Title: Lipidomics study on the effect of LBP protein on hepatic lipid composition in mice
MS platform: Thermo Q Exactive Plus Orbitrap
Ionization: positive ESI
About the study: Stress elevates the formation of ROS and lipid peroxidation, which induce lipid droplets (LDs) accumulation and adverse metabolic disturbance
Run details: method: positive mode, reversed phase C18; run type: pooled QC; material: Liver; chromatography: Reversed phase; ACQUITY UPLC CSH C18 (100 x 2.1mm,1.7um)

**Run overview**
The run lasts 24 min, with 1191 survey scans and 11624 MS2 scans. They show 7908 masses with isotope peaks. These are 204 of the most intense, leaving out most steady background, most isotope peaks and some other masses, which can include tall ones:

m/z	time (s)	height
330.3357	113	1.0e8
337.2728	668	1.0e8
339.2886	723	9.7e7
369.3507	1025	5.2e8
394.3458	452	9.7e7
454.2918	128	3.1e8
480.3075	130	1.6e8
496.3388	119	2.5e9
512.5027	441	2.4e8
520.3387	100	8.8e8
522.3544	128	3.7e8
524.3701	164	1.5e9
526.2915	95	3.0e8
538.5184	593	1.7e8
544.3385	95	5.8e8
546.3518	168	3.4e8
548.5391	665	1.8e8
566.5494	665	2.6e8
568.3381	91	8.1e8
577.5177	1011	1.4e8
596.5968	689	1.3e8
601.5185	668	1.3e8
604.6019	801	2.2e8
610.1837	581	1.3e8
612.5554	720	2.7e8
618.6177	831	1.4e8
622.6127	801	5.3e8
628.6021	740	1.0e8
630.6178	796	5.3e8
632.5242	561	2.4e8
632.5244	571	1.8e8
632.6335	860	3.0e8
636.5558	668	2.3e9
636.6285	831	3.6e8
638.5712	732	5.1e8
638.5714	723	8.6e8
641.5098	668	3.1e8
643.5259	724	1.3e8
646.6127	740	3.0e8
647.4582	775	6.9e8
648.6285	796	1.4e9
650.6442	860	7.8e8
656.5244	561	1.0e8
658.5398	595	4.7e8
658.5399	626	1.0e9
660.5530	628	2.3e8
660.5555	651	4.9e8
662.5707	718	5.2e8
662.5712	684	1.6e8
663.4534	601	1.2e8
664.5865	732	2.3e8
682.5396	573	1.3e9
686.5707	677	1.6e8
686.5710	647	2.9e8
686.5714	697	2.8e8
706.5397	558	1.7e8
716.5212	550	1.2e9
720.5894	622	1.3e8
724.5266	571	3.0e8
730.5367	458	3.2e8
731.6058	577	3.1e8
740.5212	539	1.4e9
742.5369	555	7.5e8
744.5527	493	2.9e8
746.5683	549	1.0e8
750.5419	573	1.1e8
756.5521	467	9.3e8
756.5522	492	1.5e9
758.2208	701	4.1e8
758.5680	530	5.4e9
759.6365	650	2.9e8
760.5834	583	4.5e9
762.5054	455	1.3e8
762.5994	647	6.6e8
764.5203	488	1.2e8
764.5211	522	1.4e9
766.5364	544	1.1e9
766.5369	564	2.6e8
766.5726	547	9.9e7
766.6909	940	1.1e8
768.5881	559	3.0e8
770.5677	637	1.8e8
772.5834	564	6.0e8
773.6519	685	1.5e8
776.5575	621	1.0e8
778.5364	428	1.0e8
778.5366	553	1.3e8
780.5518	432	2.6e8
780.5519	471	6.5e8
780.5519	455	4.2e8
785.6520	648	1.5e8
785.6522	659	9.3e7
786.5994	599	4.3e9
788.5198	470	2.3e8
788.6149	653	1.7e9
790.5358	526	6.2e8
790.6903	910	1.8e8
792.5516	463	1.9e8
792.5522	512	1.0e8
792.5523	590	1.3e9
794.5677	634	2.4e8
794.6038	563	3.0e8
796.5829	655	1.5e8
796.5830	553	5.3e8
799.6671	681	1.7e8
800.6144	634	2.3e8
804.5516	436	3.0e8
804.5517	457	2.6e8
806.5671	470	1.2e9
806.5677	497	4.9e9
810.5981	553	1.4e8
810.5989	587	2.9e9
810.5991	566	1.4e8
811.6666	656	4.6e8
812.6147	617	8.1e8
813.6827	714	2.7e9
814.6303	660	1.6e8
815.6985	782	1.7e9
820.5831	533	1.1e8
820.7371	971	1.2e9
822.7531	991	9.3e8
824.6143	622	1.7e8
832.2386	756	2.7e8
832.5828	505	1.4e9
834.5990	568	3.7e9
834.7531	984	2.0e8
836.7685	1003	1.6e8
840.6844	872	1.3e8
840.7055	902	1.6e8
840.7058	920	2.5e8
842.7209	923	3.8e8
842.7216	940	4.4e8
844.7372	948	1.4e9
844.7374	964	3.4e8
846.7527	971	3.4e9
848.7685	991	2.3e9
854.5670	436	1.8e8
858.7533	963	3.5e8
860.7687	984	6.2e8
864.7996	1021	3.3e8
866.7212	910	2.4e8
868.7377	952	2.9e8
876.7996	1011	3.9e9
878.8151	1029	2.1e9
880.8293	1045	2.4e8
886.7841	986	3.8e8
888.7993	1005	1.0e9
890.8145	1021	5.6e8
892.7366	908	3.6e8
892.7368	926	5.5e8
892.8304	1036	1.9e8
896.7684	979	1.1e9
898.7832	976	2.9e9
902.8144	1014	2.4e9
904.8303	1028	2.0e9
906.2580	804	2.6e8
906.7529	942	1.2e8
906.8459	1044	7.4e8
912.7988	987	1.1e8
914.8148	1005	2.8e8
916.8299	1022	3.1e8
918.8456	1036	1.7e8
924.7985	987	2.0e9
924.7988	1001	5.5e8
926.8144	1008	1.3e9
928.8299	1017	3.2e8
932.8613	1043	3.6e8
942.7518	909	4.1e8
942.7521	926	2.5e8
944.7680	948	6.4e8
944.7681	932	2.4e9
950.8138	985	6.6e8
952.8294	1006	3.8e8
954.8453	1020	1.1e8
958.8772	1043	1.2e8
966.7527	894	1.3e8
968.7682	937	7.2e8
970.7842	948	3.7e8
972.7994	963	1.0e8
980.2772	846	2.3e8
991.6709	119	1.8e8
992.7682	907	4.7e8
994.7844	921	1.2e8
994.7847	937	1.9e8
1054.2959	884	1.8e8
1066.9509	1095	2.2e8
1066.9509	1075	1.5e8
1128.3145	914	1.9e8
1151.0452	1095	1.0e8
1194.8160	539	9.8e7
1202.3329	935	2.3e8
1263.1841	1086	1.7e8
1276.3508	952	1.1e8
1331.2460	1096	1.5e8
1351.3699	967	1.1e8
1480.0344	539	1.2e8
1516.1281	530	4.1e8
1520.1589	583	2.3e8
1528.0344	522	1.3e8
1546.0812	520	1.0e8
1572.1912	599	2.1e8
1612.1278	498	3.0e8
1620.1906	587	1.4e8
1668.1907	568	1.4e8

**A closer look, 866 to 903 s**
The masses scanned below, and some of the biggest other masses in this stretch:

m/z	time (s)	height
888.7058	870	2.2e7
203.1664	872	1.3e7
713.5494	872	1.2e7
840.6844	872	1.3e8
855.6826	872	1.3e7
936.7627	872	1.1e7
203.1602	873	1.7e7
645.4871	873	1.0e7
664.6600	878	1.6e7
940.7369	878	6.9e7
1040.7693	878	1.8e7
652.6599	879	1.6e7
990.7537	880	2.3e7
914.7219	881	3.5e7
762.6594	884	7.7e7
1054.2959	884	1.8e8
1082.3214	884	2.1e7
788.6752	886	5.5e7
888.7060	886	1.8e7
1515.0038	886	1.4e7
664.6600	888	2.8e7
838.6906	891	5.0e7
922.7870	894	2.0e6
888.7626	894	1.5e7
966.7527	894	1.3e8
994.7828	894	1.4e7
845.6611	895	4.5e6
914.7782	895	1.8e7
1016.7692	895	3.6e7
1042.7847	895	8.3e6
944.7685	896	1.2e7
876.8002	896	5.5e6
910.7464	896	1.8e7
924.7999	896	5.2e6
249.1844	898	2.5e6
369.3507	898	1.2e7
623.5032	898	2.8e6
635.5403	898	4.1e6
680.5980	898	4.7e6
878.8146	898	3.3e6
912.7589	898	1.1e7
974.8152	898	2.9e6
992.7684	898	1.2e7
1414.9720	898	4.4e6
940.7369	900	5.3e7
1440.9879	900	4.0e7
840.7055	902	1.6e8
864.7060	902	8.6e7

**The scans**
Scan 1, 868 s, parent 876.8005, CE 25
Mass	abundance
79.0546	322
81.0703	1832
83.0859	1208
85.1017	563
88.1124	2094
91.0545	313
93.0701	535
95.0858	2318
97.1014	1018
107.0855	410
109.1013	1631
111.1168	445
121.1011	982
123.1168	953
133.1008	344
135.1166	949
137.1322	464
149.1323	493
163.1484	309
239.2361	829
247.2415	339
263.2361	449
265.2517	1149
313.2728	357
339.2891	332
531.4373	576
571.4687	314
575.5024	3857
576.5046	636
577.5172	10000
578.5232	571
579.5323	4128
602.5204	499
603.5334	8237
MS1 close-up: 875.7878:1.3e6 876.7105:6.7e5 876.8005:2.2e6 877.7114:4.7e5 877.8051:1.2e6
Composition C55H106NO6+; not identified further. Class: Glycerolipids.

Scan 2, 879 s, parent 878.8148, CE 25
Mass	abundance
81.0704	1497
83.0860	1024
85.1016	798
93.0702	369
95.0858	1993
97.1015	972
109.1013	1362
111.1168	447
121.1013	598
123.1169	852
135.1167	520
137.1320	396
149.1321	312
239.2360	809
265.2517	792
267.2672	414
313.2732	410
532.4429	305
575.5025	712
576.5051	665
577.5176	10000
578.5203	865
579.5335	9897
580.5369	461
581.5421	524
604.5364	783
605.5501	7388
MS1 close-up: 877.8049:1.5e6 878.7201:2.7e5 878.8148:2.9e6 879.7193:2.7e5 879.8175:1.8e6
Lipid: TG 52:1 (C55H104O6, [M+NH4]+).

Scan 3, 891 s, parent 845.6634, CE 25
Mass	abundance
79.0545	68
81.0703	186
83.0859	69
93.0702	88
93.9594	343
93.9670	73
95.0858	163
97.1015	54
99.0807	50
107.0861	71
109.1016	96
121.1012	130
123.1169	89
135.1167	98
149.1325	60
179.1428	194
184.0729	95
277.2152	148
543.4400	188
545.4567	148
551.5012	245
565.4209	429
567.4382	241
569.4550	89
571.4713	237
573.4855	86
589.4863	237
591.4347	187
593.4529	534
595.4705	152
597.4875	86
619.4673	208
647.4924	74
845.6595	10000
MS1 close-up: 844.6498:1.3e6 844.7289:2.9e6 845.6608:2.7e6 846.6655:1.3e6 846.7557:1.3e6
By mass alone: 135.1167 C10H15+, 121.1012 C9H13+, 109.1016 C8H13+, 95.0858 C7H11+, 81.0703 C6H9+.

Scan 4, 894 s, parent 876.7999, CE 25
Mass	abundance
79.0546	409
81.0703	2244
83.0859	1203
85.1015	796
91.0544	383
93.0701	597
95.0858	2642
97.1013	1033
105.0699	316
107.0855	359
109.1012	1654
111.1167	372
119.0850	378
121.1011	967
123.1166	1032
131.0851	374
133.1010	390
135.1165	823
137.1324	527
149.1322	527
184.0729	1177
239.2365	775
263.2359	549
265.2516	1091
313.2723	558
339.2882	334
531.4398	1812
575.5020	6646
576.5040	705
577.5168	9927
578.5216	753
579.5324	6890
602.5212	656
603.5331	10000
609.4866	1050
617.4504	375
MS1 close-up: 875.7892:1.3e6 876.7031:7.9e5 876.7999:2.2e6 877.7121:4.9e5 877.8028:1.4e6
Level 3: TG 52:2 | C55H102O6 | [M+NH4]+. Only the total of carbons and double bonds is known.

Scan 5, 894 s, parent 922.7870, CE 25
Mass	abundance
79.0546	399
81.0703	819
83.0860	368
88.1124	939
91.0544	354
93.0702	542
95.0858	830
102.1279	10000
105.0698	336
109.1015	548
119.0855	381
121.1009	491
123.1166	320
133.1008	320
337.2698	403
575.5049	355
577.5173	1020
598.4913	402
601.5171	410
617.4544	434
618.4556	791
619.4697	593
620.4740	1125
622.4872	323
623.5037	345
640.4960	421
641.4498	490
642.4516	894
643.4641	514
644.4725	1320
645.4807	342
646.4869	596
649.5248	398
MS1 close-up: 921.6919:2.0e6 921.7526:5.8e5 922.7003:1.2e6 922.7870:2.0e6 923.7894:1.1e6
By mass alone: 109.1015 C8H13+, 102.1279 C6H16N+, 95.0858 C7H11+, 88.1124 C5H14N+, 81.0703 C6H9+.

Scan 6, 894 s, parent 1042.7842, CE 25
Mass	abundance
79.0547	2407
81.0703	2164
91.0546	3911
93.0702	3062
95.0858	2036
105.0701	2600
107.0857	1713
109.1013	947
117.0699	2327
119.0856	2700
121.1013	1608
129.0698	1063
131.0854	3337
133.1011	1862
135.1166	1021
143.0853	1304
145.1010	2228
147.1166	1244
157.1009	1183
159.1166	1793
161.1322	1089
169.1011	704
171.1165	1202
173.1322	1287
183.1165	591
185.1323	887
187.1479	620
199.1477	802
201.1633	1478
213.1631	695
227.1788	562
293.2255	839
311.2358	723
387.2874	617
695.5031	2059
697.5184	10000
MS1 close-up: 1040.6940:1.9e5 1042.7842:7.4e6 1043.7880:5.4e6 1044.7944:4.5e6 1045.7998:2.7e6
Likely formula C69H100O6 ([M+NH4]+, ion C69H104NO6+). Class: Glycerolipids.

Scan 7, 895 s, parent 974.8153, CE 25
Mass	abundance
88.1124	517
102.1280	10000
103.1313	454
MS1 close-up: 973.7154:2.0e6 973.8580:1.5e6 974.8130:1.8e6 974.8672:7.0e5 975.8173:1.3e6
Best ion formula, uncertain: C63H108NO6+. Class: Glycerolipids.

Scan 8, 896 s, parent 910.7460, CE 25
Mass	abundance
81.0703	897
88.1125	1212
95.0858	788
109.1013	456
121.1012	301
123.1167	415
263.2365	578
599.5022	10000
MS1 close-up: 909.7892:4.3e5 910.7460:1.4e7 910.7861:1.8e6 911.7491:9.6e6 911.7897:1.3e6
Best ion formula, uncertain: C57H100NO7+.

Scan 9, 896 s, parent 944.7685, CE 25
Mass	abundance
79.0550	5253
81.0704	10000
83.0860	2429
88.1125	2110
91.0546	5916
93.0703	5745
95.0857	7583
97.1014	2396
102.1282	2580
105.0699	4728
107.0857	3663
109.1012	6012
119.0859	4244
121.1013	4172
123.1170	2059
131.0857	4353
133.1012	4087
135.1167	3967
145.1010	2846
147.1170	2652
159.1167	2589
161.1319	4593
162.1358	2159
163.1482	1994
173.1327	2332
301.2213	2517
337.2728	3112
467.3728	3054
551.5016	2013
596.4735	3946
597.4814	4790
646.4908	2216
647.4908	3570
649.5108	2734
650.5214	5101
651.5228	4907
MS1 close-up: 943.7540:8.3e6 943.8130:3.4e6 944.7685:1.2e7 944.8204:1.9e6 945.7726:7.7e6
Composition C61H102NO6+; not identified further. Class: Glycerolipids.

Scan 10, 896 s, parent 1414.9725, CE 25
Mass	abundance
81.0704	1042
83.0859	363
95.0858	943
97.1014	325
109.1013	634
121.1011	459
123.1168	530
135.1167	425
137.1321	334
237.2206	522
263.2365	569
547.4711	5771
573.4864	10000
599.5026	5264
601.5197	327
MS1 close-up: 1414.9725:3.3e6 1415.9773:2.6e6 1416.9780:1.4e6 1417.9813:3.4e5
Best ion formula, uncertain: C77H142NO17P2+. Some main peaks are unassigned, so the spectrum may be mixed.

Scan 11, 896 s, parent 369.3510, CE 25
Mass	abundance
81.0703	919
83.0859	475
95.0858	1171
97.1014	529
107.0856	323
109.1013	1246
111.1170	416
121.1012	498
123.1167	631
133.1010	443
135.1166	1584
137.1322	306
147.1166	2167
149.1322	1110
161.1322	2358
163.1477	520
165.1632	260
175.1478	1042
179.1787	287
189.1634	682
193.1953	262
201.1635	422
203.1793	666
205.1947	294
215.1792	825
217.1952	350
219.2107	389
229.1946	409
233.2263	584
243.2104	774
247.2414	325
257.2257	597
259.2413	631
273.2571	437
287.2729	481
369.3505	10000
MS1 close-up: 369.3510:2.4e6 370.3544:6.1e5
Composition C27H45+; not identified further. Class: Steroids and steroid derivatives.

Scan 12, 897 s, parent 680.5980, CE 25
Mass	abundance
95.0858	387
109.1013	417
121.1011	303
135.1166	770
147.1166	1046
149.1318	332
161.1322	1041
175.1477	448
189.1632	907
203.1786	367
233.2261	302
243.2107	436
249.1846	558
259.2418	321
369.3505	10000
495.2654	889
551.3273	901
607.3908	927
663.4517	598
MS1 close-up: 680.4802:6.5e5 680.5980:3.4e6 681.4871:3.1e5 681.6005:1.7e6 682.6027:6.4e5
By mass alone: 161.1322 C12H17+, 147.1166 C11H15+, 135.1166 C10H15+.

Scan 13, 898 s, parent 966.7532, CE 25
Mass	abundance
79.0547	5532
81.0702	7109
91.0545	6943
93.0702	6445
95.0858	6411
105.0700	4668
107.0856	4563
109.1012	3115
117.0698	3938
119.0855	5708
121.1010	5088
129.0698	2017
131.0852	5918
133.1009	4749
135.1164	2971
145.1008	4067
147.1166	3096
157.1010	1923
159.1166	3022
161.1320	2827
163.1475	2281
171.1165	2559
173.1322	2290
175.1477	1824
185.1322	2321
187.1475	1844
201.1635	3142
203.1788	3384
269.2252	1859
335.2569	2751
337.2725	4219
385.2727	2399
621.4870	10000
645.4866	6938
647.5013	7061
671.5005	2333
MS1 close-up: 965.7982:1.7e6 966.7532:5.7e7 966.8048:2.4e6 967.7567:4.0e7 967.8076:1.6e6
Composition C61H101NNaO6+; not identified further. Another ion of the same compound would help confirm this.

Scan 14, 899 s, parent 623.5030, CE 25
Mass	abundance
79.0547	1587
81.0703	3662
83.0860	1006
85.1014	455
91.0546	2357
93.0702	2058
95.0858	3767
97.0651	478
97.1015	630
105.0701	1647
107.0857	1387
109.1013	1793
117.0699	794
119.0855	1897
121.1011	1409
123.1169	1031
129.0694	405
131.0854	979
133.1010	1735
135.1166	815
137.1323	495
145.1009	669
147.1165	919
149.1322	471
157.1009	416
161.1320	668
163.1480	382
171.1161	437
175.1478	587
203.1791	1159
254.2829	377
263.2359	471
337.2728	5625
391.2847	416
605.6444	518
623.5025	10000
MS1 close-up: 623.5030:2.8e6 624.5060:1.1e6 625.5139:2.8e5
Composition C41H67O4+; not identified further. Class: Glycerolipids.

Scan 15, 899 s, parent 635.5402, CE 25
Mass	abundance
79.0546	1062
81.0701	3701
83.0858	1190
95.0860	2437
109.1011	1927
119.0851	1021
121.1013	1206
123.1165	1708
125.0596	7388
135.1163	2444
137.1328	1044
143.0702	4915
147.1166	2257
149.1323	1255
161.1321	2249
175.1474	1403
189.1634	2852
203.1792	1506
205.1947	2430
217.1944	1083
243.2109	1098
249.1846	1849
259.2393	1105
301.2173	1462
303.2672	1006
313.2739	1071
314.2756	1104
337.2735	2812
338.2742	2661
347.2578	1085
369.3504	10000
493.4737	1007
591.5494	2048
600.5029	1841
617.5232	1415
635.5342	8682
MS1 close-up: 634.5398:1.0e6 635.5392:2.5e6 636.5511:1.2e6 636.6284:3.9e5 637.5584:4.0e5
By mass alone: 147.1166 C11H15+, 123.1165 C9H15+, 109.1011 C8H13+, 95.0860 C7H11+, 81.0701 C6H9+.

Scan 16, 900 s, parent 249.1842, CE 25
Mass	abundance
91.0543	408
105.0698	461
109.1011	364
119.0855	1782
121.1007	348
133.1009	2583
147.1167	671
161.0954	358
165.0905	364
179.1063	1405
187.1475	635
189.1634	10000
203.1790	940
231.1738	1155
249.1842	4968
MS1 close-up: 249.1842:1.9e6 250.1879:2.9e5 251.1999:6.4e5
Composition C16H25O2+; not identified further.

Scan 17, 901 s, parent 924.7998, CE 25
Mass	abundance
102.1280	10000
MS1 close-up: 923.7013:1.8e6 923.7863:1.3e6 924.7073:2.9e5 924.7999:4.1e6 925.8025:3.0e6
Composition C59H106NO6+; not identified further. Class: Glycerolipids.

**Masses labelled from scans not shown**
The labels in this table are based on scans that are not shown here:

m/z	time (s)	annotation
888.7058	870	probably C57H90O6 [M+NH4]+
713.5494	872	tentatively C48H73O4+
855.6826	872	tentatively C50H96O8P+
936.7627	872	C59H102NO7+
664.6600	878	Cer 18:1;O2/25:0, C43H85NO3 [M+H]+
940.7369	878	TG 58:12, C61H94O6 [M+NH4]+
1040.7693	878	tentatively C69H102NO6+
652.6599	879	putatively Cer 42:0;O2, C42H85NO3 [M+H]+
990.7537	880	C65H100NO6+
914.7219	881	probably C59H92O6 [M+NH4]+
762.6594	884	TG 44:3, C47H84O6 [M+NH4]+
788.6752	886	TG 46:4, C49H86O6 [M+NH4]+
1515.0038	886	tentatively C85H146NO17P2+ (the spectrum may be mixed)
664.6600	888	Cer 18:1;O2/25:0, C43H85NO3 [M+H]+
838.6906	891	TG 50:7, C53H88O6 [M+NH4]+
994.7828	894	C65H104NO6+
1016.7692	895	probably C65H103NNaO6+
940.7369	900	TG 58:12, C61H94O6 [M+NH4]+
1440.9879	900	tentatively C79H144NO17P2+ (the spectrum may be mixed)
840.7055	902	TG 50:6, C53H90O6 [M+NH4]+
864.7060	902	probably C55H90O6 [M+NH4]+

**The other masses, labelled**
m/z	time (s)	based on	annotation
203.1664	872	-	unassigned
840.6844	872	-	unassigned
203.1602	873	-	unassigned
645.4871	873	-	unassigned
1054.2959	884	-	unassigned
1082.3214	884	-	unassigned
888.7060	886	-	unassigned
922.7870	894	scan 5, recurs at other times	unassigned (perhaps background, or a peak's tail)
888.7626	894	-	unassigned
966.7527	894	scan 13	probably C61H101NNaO6+
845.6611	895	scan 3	unassigned
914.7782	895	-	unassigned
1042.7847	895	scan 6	probably C69H100O6 [M+NH4]+
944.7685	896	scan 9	C61H102NO6+
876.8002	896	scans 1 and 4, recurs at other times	TG 52:2, C55H102O6 [M+NH4]+ (perhaps background, or a peak's tail)
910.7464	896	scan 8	tentatively C57H100NO7+
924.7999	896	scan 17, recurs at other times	C59H106NO6+ (perhaps background, or a peak's tail)
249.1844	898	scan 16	C16H25O2+
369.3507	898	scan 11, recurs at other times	C27H45+ (perhaps background, or a peak's tail)
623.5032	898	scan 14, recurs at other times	C41H67O4+ (perhaps background, or a peak's tail)
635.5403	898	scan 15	unassigned
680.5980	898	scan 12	unassigned
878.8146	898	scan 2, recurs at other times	TG 52:1, C55H104O6 [M+NH4]+ (perhaps background, or a peak's tail)
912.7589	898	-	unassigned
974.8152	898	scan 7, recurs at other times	tentatively C63H108NO6+ (perhaps background, or a peak's tail)
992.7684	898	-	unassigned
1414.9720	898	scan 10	tentatively C77H142NO17P2+ (the spectrum may be mixed)